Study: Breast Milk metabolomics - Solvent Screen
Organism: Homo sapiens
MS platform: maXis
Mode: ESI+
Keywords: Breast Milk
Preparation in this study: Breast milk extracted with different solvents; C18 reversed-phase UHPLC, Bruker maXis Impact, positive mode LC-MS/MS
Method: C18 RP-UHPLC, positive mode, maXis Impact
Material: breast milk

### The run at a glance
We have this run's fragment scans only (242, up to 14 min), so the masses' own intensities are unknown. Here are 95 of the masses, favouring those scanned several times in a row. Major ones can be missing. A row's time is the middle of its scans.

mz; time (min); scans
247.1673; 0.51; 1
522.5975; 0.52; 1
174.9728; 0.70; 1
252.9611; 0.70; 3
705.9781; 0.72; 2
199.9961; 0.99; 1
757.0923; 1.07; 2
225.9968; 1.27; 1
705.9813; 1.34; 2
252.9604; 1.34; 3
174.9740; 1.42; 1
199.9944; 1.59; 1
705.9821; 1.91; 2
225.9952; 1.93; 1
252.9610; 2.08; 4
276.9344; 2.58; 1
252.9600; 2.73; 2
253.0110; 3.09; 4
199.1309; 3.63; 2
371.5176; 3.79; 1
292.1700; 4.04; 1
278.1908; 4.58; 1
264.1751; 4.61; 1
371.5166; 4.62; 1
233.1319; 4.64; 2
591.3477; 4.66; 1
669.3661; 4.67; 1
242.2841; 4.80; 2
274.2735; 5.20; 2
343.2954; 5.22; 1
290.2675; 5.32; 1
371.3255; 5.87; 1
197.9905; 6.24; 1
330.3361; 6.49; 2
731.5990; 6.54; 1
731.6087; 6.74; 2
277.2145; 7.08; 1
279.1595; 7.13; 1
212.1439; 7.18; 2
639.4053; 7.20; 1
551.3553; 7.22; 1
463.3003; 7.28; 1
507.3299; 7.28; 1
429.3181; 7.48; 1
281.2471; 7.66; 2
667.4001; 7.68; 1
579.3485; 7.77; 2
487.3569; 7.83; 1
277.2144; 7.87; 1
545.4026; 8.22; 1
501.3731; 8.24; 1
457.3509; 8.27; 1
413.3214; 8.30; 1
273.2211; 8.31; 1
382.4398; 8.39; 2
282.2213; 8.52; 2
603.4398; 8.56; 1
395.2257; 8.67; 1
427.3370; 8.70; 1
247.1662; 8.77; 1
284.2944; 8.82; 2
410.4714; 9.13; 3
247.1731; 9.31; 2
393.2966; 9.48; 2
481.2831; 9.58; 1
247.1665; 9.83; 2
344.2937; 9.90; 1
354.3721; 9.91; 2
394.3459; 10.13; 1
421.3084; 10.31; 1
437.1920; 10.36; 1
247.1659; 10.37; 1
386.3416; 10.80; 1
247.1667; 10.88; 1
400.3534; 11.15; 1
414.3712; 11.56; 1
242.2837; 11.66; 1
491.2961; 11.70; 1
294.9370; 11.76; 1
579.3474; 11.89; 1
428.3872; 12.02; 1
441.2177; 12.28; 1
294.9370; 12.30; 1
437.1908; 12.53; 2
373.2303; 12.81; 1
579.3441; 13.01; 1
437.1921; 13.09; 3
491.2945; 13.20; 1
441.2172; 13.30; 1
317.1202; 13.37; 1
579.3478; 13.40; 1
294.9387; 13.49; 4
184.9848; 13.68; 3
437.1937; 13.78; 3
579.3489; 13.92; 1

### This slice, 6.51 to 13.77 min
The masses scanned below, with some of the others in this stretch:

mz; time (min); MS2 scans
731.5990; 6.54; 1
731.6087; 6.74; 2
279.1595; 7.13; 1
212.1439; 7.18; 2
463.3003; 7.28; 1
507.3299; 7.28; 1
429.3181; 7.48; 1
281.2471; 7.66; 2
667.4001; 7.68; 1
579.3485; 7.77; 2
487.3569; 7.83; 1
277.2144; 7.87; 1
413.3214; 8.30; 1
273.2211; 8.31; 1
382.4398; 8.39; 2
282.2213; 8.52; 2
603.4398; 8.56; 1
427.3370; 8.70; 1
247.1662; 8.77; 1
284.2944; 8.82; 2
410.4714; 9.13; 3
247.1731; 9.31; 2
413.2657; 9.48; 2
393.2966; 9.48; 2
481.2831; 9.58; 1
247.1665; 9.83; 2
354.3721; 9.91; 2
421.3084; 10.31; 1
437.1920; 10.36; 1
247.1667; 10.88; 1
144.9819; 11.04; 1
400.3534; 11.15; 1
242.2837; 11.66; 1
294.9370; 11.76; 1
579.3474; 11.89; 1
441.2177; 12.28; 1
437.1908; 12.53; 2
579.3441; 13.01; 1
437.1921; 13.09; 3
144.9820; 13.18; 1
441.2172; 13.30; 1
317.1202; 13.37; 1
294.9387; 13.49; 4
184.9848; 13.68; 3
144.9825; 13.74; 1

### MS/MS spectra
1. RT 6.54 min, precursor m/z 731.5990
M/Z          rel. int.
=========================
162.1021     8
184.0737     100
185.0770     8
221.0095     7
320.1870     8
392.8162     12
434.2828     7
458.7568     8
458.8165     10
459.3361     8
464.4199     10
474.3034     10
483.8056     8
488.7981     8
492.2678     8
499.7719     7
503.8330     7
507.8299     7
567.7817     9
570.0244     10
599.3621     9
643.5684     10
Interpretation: Ion formula probably C41H84N2O6P+. This scan alone may not settle the call. Estimated probability 0.81.
Fragment ions:
m/z 459.3361 C24H48N2O4P+
m/z 464.4199 C26H59NO3P+

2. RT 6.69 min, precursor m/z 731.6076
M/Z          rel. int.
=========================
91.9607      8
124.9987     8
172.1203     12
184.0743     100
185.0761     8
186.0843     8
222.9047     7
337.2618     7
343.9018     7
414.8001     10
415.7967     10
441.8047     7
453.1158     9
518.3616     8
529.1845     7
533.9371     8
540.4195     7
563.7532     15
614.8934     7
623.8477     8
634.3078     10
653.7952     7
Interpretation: Fragments are those of a sphingomyelin. Mass fits SM 36:1;O2, C41H83N2O6P, as [M+H]+. Sum composition; the individual chains are not resolved.
Fragment ions:
m/z 518.3616 C27H53NO6P+

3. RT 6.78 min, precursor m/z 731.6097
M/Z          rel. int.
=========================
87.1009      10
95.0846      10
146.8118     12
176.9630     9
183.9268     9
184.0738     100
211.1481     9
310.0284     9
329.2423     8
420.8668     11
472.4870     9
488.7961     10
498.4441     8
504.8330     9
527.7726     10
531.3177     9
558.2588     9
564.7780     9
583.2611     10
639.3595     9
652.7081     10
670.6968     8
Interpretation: Fragments are those of a sphingomyelin. Mass fits SM 36:1;O2, C41H83N2O6P, as [M+H]+. Sum composition; the individual chains are not resolved.
Fragment ions:
m/z 95.0846 C7H11+
m/z 211.1481 C16H19+
m/z 472.4870 C33H62N+

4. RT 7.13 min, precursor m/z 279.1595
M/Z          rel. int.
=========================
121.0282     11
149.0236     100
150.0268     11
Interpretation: [M+H]+ of C16H22O4; a weak lead is Dibutyl phthalate, CCCCOC(=O)c1ccccc1C(=O)OCCCC or something close to it. Estimated probability 0.52. Class: Benzene and substituted derivatives.
Fragment ions:
m/z 121.0282 C7H5O2+
m/z 149.0236 C8H5O3+

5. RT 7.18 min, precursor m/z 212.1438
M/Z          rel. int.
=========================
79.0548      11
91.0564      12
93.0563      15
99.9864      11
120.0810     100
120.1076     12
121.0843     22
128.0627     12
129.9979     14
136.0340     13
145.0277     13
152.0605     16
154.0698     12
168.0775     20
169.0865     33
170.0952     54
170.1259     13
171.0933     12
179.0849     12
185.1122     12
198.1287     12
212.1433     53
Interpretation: Likely formula C15H17N ([M+H]+, ion C15H18N+).

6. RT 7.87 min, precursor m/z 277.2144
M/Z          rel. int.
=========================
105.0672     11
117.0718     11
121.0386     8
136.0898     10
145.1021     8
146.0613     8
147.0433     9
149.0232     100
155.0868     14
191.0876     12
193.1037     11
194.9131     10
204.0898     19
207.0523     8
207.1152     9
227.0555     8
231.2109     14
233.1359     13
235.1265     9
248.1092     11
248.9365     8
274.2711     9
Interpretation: Ion formula probably C16H30NaO2+. Another ion of the same compound would help confirm this. Much of the strong signal is not assigned to this ion.

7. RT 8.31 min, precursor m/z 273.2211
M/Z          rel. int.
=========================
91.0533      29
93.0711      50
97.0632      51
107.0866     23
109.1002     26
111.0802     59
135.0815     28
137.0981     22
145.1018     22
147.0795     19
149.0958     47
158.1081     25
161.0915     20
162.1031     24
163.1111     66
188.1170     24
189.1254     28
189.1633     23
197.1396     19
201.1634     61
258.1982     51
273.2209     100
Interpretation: Likely formula C19H28O ([M+H]+, ion C19H29O+). Estimated probability 0.84.
Fragment ions:
m/z 91.0533 C7H7+
m/z 93.0711 C7H9+
m/z 97.0632 C6H9O+
m/z 107.0866 C8H11+
m/z 109.1002 C8H13+
m/z 111.0802 C7H11O+
m/z 135.0815 C9H11O+
m/z 145.1018 C11H13+
m/z 147.0795 C10H11O+
m/z 149.0958 C10H13O+
m/z 163.1111 C11H15O+
m/z 189.1254 C13H17O+
m/z 189.1633 C14H21+
m/z 201.1634 C15H21+
m/z 273.2209 C19H29O+ (precursor)
Possible structures for C19H28O [M+H]+ (probability):
CC(C)C1=C2CCC3(C)CCC(=O)C=C3CC2(C)CC1 (7%)
CC1=C2CC3CCC(C4CCCC4)C2(CC1=O)C3(C)C (4%)
not listed (89%)

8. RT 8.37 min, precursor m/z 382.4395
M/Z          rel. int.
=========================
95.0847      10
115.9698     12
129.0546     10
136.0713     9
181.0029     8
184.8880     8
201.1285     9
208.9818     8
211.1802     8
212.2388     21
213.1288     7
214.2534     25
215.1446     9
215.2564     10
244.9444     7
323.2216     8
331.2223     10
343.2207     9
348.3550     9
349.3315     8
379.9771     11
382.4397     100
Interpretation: Ion formula probably C26H56N+.

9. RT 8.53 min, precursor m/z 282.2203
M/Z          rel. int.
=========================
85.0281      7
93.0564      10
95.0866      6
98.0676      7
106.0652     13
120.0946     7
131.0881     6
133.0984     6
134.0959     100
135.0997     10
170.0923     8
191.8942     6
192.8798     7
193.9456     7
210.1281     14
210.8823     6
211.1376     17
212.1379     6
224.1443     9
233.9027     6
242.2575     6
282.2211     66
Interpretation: Likely formula C20H27N ([M+H]+, ion C20H28N+). Estimated probability 0.83. Class: Benzene and substituted derivatives.
Fragment ions:
m/z 95.0866 C7H11+
m/z 106.0652 C7H8N+
m/z 134.0959 C9H12N+
m/z 210.1281 C15H16N+
m/z 224.1443 C16H18N+
m/z 282.2211 C20H28N+ (precursor)
Possible structures for C20H27N [M+H]+ (probability):
DBDPA, CC(C)(C)c1ccc(Nc2ccc(C(C)(C)C)cc2)cc1 (22%)
N-phenyl-4-(2,4,4-trimethylpentan-2-yl)aniline, CC(C)(C)CC(C)(C)c1ccc(Nc2ccccc2)cc1 (11%)
not listed (67%)

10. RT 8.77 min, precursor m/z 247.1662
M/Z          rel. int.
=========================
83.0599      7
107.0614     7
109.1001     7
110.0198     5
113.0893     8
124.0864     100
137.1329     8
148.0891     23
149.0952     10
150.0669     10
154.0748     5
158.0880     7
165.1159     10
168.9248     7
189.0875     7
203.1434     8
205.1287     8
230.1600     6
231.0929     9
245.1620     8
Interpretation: Composition C12H19N6+; not identified further. Estimated probability 0.94.
Fragment ions:
m/z 83.0599 C4H7N2+
m/z 107.0614 C6H7N2+
m/z 109.1001 C8H13+
m/z 124.0864 C6H10N3+
m/z 189.0875 C8H9N6+

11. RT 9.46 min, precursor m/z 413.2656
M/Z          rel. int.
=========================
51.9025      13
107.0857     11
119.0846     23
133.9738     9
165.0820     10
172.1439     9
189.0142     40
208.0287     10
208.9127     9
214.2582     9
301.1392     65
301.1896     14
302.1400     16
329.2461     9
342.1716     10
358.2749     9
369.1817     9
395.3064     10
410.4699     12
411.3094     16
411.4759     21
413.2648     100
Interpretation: [M+Na]+ of C24H38O4; a weak lead is Diisooctyl phthalate, CC(C)CCCCCOC(=O)c1ccccc1C(=O)OCCCCCC(C)C or something close to it.

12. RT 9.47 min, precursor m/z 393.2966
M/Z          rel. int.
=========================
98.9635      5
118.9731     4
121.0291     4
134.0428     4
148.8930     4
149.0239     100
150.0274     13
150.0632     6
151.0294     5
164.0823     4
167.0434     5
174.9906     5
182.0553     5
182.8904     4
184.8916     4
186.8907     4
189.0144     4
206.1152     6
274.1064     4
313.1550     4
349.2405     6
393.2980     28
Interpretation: Ion formula probably C22H42NaO4+. This spectrum alone may not be enough to confirm it.

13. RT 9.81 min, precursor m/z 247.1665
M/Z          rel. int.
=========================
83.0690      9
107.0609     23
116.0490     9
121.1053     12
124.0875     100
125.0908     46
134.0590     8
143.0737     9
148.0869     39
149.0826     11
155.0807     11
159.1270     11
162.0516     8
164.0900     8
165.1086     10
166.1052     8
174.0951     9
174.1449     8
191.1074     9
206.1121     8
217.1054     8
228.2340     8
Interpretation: Ion formula probably C12H19N6+. Estimated probability 0.86.
Fragment ions:
m/z 107.0609 C6H7N2+
m/z 116.0490 C8H6N+
m/z 124.0875 C6H10N3+
m/z 148.0869 C8H10N3+
m/z 149.0826 C7H9N4+

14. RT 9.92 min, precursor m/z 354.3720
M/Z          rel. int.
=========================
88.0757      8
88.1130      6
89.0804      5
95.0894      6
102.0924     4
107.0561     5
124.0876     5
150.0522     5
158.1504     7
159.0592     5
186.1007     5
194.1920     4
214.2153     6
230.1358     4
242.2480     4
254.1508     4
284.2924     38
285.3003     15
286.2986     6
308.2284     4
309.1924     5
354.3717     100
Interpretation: Likely formula C23H47NO ([M+H]+, ion C23H48NO+). Estimated probability 0.75. Class: Fatty Acyls.
Fragment ions:
m/z 88.0757 C4H10NO+
m/z 88.1130 C5H14N+
m/z 102.0924 C5H12NO+
m/z 194.1920 C13H24N+
m/z 214.2153 C13H28NO+
m/z 242.2480 C15H32NO+
m/z 284.2924 C18H38NO+
Possible structures for C23H47NO [M+H]+ (probability):
amylamine-C18:0, CCCCCCCCCCCCCCCCCC(=O)NCCCCC (10%)
N-(3-methylbutyl)octadecanamide, CCCCCCCCCCCCCCCCCC(=O)NCCC(C)C (8%)
not listed (82%)

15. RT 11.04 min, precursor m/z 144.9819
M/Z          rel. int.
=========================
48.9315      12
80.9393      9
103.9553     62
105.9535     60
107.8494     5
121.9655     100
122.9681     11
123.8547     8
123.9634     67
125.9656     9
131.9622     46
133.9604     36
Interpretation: Reads as inorganic or metal-containing ion. Estimated probability 0.80.

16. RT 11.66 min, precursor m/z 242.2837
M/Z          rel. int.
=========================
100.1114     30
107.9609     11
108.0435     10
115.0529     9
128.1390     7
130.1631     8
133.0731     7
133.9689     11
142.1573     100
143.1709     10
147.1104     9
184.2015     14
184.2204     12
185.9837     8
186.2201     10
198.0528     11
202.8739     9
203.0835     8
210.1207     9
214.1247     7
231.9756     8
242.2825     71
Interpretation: Composition C16H36N+; not identified further. Estimated probability 0.99. Class: Organonitrogen compounds.
Fragment ions:
m/z 100.1114 C6H14N+
m/z 142.1573 C9H20N+
m/z 186.2201 C12H28N+
m/z 242.2825 C16H36N+ (precursor)

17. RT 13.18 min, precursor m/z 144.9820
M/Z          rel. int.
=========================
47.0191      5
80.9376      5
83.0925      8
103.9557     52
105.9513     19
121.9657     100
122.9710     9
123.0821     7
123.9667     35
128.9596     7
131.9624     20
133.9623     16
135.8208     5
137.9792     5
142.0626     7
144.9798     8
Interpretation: Reads as inorganic or metal-containing ion. Estimated probability 0.80.

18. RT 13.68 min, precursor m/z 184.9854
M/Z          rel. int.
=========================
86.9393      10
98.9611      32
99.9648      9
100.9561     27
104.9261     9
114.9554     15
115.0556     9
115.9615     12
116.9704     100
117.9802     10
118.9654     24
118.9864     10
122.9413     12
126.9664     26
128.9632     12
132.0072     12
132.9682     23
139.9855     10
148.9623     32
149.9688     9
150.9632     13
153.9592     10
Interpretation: Reads as inorganic or metal-containing ion. Estimated probability 0.80.

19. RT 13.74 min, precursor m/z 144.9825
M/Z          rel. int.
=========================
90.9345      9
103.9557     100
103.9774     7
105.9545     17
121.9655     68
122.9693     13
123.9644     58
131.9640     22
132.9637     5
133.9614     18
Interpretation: Reads as inorganic or metal-containing ion. Estimated probability 0.80.

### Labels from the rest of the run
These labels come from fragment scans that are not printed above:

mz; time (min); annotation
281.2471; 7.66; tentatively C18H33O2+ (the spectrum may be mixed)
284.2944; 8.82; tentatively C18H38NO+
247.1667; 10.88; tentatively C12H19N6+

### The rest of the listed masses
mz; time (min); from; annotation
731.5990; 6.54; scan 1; tentatively C41H84N2O6P+
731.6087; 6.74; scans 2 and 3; SM 36:1;O2, C41H83N2O6P [M+H]+
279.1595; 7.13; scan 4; tentatively Dibutyl phthalate or an isomer, C16H22O4 [M+H]+, usually a lab contaminant
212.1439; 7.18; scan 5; probably C15H17N [M+H]+
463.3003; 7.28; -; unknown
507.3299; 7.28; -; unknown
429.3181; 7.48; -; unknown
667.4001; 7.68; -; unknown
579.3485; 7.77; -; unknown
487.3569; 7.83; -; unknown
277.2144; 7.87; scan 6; tentatively C16H30NaO2+ (the spectrum may be mixed)
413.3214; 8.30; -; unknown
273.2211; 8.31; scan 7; probably C19H28O [M+H]+
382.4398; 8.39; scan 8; tentatively C26H56N+
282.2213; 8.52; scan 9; probably C20H27N [M+H]+
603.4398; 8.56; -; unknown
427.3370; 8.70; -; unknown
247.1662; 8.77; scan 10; C12H19N6+
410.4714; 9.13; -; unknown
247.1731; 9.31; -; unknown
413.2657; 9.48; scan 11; tentatively Diisooctyl phthalate or an isomer, C24H38O4 [M+Na]+, usually a lab contaminant
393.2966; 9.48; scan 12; tentatively C22H42NaO4+
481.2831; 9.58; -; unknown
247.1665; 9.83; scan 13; tentatively C12H19N6+
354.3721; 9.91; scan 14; probably C23H47NO [M+H]+
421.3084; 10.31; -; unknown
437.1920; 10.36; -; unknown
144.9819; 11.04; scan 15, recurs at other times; probably an inorganic or metal-containing ion (perhaps background, or a peak's tail)
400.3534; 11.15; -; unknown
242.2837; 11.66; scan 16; C16H36N+
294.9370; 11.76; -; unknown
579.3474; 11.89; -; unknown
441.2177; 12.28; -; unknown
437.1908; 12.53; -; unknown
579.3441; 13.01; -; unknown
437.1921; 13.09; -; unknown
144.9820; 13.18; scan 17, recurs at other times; probably an inorganic or metal-containing ion (perhaps background, or a peak's tail)
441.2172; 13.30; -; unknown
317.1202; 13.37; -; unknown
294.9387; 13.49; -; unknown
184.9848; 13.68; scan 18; probably an inorganic or metal-containing ion
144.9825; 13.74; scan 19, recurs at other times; probably an inorganic or metal-containing ion (perhaps background, or a peak's tail)